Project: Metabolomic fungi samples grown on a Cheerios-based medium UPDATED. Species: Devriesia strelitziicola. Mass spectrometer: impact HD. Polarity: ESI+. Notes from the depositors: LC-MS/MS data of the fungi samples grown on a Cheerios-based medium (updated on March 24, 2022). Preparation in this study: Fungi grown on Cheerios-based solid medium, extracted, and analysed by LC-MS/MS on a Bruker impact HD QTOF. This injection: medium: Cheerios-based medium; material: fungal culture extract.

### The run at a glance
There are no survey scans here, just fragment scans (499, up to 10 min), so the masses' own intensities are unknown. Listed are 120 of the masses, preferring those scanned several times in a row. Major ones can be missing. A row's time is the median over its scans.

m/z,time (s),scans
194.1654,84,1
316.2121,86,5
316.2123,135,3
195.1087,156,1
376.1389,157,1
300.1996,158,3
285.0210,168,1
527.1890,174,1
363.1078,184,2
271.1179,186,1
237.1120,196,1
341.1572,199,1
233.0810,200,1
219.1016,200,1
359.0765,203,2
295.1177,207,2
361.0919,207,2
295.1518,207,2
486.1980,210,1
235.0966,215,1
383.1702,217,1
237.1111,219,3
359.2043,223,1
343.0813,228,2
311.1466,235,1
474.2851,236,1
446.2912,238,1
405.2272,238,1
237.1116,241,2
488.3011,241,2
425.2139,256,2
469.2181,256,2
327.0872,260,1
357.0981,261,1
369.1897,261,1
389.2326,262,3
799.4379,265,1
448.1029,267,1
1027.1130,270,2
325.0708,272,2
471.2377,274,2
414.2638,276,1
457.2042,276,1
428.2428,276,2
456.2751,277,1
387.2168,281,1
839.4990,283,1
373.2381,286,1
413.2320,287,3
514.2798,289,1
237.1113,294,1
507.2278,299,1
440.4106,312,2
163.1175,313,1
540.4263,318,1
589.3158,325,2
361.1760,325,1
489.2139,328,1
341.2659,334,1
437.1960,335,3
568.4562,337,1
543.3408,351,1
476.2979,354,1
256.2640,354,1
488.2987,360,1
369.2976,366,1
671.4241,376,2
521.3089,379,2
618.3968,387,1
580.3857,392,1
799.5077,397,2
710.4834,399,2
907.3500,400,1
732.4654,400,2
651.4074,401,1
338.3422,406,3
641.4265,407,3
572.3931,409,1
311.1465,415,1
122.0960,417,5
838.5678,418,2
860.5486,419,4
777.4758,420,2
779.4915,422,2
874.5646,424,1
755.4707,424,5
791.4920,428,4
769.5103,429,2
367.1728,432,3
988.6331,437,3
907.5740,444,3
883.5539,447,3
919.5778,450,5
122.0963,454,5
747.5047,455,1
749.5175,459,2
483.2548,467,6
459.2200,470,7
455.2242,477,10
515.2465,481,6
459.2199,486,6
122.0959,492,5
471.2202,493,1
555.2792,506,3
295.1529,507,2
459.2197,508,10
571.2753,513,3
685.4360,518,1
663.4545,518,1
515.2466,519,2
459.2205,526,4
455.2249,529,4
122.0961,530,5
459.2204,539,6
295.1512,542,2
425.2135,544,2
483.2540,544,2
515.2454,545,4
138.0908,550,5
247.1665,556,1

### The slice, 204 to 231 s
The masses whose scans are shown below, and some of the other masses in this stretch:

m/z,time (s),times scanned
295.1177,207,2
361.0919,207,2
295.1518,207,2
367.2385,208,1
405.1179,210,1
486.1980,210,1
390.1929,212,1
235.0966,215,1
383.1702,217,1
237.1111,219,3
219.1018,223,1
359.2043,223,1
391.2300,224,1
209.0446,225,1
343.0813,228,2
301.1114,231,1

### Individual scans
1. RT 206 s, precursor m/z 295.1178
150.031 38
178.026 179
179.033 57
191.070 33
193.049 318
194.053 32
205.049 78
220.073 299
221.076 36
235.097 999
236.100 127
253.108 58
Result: C15H19O6+; most likely C15H18O6 as [M+H]+. No structure assigned.
Possible structures for C15H18O6 [M+H]+ (probability): COc1cc(O)c(CCOC(C)=O)c2c1C(=O)CC(C)O2 (0.45); COc1cc2c(c(O)c1CCOC(C)=O)C(=O)CC(C)O2 (0.07); COc1cc(OC(C)=O)c(CCO)c2c1C(=O)CC(C)O2 (0.04); Pyrenochaetic acid F, COc1cc(C(=O)O)cc(C)c1C(=O)CCCOC(C)=O (0.04); none of these (0.40)
Annotated peaks: 253.108: C13H17O5+; 235.097: C13H15O4+; 220.073: C12H12O4+•; 205.049: C11H9O4+; 193.049: C10H9O4+; 178.026: C9H6O4+•

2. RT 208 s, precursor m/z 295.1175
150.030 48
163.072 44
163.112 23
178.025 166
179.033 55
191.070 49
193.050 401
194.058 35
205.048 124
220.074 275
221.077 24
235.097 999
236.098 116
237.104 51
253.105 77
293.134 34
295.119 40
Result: C15H19O6+; most likely C15H18O6 as [M+H]+. No structure assigned.
Possible structures for C15H18O6 [M+H]+ (probability): COc1cc(O)c(CCOC(C)=O)c2c1C(=O)CC(C)O2 (0.45); COc1cc2c(c(O)c1CCOC(C)=O)C(=O)CC(C)O2 (0.07); COc1cc(OC(C)=O)c(CCO)c2c1C(=O)CC(C)O2 (0.04); Pyrenochaetic acid F, COc1cc(C(=O)O)cc(C)c1C(=O)CCCOC(C)=O (0.04); none of these (0.40)
Annotated peaks: 295.119: C15H19O6+ (precursor); 235.097: C13H15O4+; 220.074: C12H12O4+•; 193.050: C10H9O4+; 191.070: C11H11O3+; 179.033: C9H7O4+

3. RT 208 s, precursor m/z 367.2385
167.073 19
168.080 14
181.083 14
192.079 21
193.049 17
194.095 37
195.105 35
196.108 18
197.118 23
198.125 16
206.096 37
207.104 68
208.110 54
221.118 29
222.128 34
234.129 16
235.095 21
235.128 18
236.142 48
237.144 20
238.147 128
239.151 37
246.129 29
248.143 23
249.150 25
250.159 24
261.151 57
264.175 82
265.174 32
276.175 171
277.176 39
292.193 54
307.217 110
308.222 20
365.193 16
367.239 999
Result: [M+H]+ of Fumigaclavine C (C23H30N2O2); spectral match. c1ccc2c3c(c(C(C)(C)C=C)[nH]c13)CC1C2C(OC(C)=O)C(C)CN1C. Class: Alkaloids and derivatives / Ergoline and derivatives.
Annotated peaks: 367.239: C23H31N2O2+ (precursor); 307.217: C21H27N2+ from *C1C(C)CN(C)C2Cc3c(C(C)(C)C=C)[nH]c4cccc(c34)C12; 292.193: C20H24N2+•; 276.175: C20H22N+; 264.175: C19H22N+; 261.151: C19H19N+•; 250.159: C18H20N+; 248.143: C18H18N+; 238.147: C16H18N2+•; 234.129: C17H16N+; 222.128: C16H16N+; 207.104: C15H13N+•; 206.096: C15H12N+; 195.105: C14H13N+•; 168.080: C12H10N+; 167.073: C12H9N+•

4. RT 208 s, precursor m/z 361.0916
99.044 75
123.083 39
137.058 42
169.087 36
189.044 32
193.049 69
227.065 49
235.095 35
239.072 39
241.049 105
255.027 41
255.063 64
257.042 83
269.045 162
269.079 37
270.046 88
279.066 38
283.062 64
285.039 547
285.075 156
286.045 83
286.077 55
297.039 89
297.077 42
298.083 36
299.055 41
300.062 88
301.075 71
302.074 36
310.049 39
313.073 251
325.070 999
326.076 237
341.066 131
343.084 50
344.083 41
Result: C18H17O8+; most likely C18H16O8 as [M+H]+. No structure assigned.
Possible structures for C18H16O8 [M+H]+ (probability): versiconol, O=C1c2cc(O)cc(O)c2C(=O)c2c1cc(O)c(C(CO)CCO)c2O (0.46); none of these (0.54)
Annotated peaks: 325.070: C18H13O6+; 299.055: C16H11O6+; 297.039: C16H9O6+; 285.039: C15H9O6+; 269.045: C15H9O5+; 241.049: C14H9O4+; 193.049: C10H9O4+; 99.044: C5H7O2+

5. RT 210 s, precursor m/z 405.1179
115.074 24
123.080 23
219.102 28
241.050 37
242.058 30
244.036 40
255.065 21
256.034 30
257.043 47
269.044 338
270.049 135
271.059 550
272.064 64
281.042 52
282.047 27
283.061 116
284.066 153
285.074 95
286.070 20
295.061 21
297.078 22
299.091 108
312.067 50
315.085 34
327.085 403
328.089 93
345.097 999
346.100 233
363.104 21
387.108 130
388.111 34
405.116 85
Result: C20H21O9+; most likely C20H20O9 as [M+H]+. No structure assigned. Likely class: Benzopyrans.
Annotated peaks: 405.116: C20H21O9+ (precursor); 387.108: C20H19O8+; 345.097: C18H17O7+; 327.085: C18H15O6+; 299.091: C17H15O5+; 283.061: C16H11O5+; 271.059: C15H11O5+; 269.044: C15H9O5+

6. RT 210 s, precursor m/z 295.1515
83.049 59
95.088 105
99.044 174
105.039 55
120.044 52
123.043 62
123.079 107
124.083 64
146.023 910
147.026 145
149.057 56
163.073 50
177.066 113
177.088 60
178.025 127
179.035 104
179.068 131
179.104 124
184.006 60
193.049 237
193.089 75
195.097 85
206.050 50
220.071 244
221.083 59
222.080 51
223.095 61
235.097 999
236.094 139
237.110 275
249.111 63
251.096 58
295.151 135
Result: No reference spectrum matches. Formula: undetermined. Small ions: 99.044 C5H7O2+, 83.049 C5H7O+.

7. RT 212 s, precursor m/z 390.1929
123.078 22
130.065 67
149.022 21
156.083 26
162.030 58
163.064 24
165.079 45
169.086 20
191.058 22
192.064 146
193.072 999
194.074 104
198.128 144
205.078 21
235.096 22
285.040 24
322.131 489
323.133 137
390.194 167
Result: C22H23N5O2, seen as [M+H]+. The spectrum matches Roquefortine C, C=CC(C)(C)C12CC3C(O)=NC(=Cc4cnc[nH]4)C(=O)N3C1Nc1ccccc12 (MSI level 2). Compound class: Organoheterocyclic compounds / Indoles and derivatives.
Annotated peaks: 390.194: C22H24N5O2+ (precursor); 198.128: C14H16N+; 193.072: C8H9N4O2+; 192.064: C8H8N4O2+•; 162.030: C7H4N3O2+; 130.065: C9H8N+

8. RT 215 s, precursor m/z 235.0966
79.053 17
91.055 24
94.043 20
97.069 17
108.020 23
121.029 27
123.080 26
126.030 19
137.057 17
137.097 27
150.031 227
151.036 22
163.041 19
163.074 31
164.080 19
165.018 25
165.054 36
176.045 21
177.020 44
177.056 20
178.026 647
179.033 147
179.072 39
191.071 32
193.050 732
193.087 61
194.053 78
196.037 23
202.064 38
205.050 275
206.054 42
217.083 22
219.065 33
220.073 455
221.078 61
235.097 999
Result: C13H15O4+; most likely C13H14O4 as [M+H]+. No structure assigned. Likely class: Benzopyrans.
Annotated peaks: 235.097: C13H15O4+ (precursor); 220.073: C12H12O4+•; 219.065: C12H11O4+; 205.050: C11H9O4+; 193.050: C10H9O4+; 178.026: C9H6O4+•; 165.054: C9H9O3+; 150.031: C8H6O3+•

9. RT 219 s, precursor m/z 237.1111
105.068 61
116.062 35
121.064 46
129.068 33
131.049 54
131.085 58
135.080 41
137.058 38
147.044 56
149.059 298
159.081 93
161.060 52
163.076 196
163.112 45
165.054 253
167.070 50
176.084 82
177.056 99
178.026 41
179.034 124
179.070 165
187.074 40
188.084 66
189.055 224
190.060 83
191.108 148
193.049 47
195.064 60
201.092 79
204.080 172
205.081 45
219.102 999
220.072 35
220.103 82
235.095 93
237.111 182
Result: C13H17O4+; most likely C13H16O4 as [M+H]+. No structure assigned.
Annotated peaks: 219.102: C13H15O3+; 193.049: C10H9O4+; 189.055: C11H9O3+; 179.070: C10H11O3+; 179.034: C9H7O4+; 167.070: C9H11O3+; 165.054: C9H9O3+; 163.112: C11H15O+; 161.060: C10H9O2+; 159.081: C11H11O+; 149.059: C9H9O2+; 147.044: C9H7O2+; 135.080: C9H11O+; 131.085: C10H11+; 131.049: C9H7O+; 121.064: C8H9O+

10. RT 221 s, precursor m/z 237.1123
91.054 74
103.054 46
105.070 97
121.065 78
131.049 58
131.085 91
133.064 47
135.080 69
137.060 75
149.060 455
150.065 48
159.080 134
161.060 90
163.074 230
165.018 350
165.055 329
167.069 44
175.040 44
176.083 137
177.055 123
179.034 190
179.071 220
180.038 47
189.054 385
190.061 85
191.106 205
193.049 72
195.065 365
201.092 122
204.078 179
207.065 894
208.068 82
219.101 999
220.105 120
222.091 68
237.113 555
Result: C13H17O4+; most likely C13H16O4 as [M+H]+. No structure assigned.
Annotated peaks: 219.101: C13H15O3+; 207.065: C11H11O4+; 204.078: C12H12O3+•; 201.092: C13H13O2+; 195.065: C10H11O4+; 193.049: C10H9O4+; 191.106: C12H15O2+; 189.054: C11H9O3+; 179.071: C10H11O3+; 179.034: C9H7O4+; 177.055: C10H9O3+; 176.083: C11H12O2+•; 175.040: C10H7O3+; 165.055: C9H9O3+; 165.018: C8H5O4+; 163.074: C10H11O2+; 161.060: C10H9O2+; 159.080: C11H11O+; 149.060: C9H9O2+; 135.080: C9H11O+; 133.064: C9H9O+; 131.085: C10H11+; 131.049: C9H7O+; 121.065: C8H9O+; 105.070: C8H9+; 103.054: C8H7+; 91.054: C7H7+

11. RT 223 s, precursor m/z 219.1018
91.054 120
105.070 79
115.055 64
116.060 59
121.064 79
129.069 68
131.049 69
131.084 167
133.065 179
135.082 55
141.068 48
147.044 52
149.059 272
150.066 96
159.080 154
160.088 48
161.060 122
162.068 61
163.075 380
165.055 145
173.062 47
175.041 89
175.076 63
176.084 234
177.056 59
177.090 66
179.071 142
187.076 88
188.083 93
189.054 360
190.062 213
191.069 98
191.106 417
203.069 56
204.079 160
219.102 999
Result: The ion is C13H15O3+.
Annotated peaks: 219.102: C13H15O3+ (precursor); 204.079: C12H12O3+•; 191.106: C12H15O2+; 190.062: C11H10O3+•; 189.054: C11H9O3+; 188.083: C12H12O2+•; 187.076: C12H11O2+; 179.071: C10H11O3+; 176.084: C11H12O2+•; 175.076: C11H11O2+; 165.055: C9H9O3+; 163.075: C10H11O2+; 162.068: C10H10O2+•; 161.060: C10H9O2+; 160.088: C11H12O+•; 159.080: C11H11O+; 149.059: C9H9O2+; 147.044: C9H7O2+; 133.065: C9H9O+; 131.049: C9H7O+; 129.069: C10H9+; 121.064: C8H9O+; 115.055: C9H7+; 105.070: C8H9+; 91.054: C7H7+

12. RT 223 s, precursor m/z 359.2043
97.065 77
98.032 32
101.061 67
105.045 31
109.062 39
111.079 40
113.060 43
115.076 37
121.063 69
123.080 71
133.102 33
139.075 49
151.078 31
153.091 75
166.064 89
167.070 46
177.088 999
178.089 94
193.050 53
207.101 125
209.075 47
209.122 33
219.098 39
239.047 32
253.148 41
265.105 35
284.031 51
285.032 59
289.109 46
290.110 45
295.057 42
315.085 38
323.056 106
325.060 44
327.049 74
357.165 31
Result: The ion is C14H27N6O5+. Likely class: Organonitrogen compounds. This scan alone may not settle the call.
Annotated peaks: 193.050: C10H9O4+; 177.088: C7H9N6+; 167.070: C9H11O3+; 153.091: C9H13O2+; 139.075: C8H11O2+; 123.080: C8H11O+; 113.060: C6H9O2+; 97.065: C6H9O+

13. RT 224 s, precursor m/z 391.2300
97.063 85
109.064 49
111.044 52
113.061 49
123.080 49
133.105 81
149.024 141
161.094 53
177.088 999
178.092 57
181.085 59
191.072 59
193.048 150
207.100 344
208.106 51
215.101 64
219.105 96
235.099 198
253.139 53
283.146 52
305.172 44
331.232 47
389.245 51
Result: [M+H]+ of C15H30N6O6, probably Hexa(methoxymethyl)melamine, COCN(COC)c1nc(N(COC)COC)nc(N(COC)COC)n1. Likely class: Organonitrogen compounds.
Possible structures for C15H30N6O6 [M+H]+ (probability): Hexa(methoxymethyl)melamine, COCN(COC)c1nc(N(COC)COC)nc(N(COC)COC)n1 (0.71); none of these (0.29)
Annotated peaks: 253.139: C9H21N2O6+; 207.100: C10H13N3O2+•; 193.048: C8H7N3O3+•; 177.088: C7H9N6+; 149.024: C8H5O3+; 123.080: C8H11O+; 111.044: C6H7O2+; 109.064: C7H9O+

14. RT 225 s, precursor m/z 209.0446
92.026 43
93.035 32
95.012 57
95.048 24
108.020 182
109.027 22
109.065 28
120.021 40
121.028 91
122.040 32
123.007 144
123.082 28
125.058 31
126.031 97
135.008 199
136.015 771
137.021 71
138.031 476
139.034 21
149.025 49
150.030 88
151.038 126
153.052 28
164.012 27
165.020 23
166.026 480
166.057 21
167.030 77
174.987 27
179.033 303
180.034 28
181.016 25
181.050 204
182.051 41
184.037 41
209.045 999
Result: The ion is C10H9O5+.
Possible structures (probability): 5,6-dimethoxy-1-benzofuran-4,7-dione, COC1=C(OC)C(=O)c2occc2C1=O as [M+H]+ (0.10); COC(=O)c1cc(O)cc(OC)c1C(=O)O as [M+H-H2O]+ (in silico) (0.09); 4,6-dimethoxy-1-benzofuran-2,3-dione, COc1cc(OC)c2c(c1)OC(=O)C2=O as [M+H]+ (0.06); none of these (0.75)
Annotated peaks: 209.045: C10H9O5+ (precursor); 181.050: C9H9O4+; 179.033: C9H7O4+; 166.026: C8H6O4+•; 151.038: C8H7O3+; 150.030: C8H6O3+•; 138.031: C7H6O3+•; 136.015: C7H4O3+•; 126.031: C6H6O3+•; 121.028: C7H5O2+; 108.020: C6H4O2+•; 95.012: C5H3O2+

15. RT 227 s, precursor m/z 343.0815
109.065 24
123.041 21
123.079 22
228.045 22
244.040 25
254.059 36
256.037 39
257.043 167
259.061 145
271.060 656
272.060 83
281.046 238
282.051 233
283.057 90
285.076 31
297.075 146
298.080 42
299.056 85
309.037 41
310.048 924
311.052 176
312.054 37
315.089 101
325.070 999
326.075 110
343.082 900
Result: [M+H]+ of C18H14O7; a weak lead is Hydroxydihydrosterigmatocystin, COc1cc2c(c3oc4cccc(O)c4c(=O)c13)C1CC(O)OC1O2 or something close to it. Likely class: Benzopyrans.
Annotated peaks: 343.082: C18H15O7+ (precursor); 325.070: C18H13O6+; 310.048: C17H10O6+•; 299.056: C16H11O6+; 297.075: C17H13O5+; 271.060: C15H11O5+; 259.061: C14H11O5+; 257.043: C14H9O5+

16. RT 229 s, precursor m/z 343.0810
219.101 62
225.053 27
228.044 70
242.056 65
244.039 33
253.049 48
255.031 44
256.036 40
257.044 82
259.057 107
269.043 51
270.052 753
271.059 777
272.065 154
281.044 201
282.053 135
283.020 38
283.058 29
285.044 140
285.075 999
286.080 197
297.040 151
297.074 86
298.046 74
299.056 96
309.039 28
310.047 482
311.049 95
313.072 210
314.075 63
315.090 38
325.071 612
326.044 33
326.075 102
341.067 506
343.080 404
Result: The ion is C18H15O7+.
Annotated peaks: 343.080: C18H15O7+ (precursor); 325.071: C18H13O6+; 310.047: C17H10O6+•; 299.056: C16H11O6+; 297.040: C16H9O6+; 285.075: C16H13O5+; 282.053: C16H10O5+•; 281.044: C16H9O5+; 271.059: C15H11O5+; 270.052: C15H10O5+•; 257.044: C14H9O5+; 253.049: C15H9O4+

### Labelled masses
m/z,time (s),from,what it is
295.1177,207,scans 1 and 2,probably C15H18O6 [M+H]+
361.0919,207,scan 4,probably C18H16O8 [M+H]+
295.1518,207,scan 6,unknown
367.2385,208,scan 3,"putatively Fumigaclavine C, C23H30N2O2 [M+H]+"
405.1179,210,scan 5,probably C20H20O9 [M+H]+
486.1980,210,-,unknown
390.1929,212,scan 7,"putatively Roquefortine C, C22H23N5O2 [M+H]+"
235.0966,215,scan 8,probably C13H14O4 [M+H]+
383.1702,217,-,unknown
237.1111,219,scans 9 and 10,probably C13H16O4 [M+H]+
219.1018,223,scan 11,C13H15O3+
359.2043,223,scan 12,probably C14H27N6O5+
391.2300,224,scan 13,"likely Hexa(methoxymethyl)melamine, C15H30N6O6 [M+H]+, usually a lab contaminant"
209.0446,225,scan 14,C10H9O5+
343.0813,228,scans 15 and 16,"tentatively Hydroxydihydrosterigmatocystin or an isomer, C18H14O7 [M+H]+"
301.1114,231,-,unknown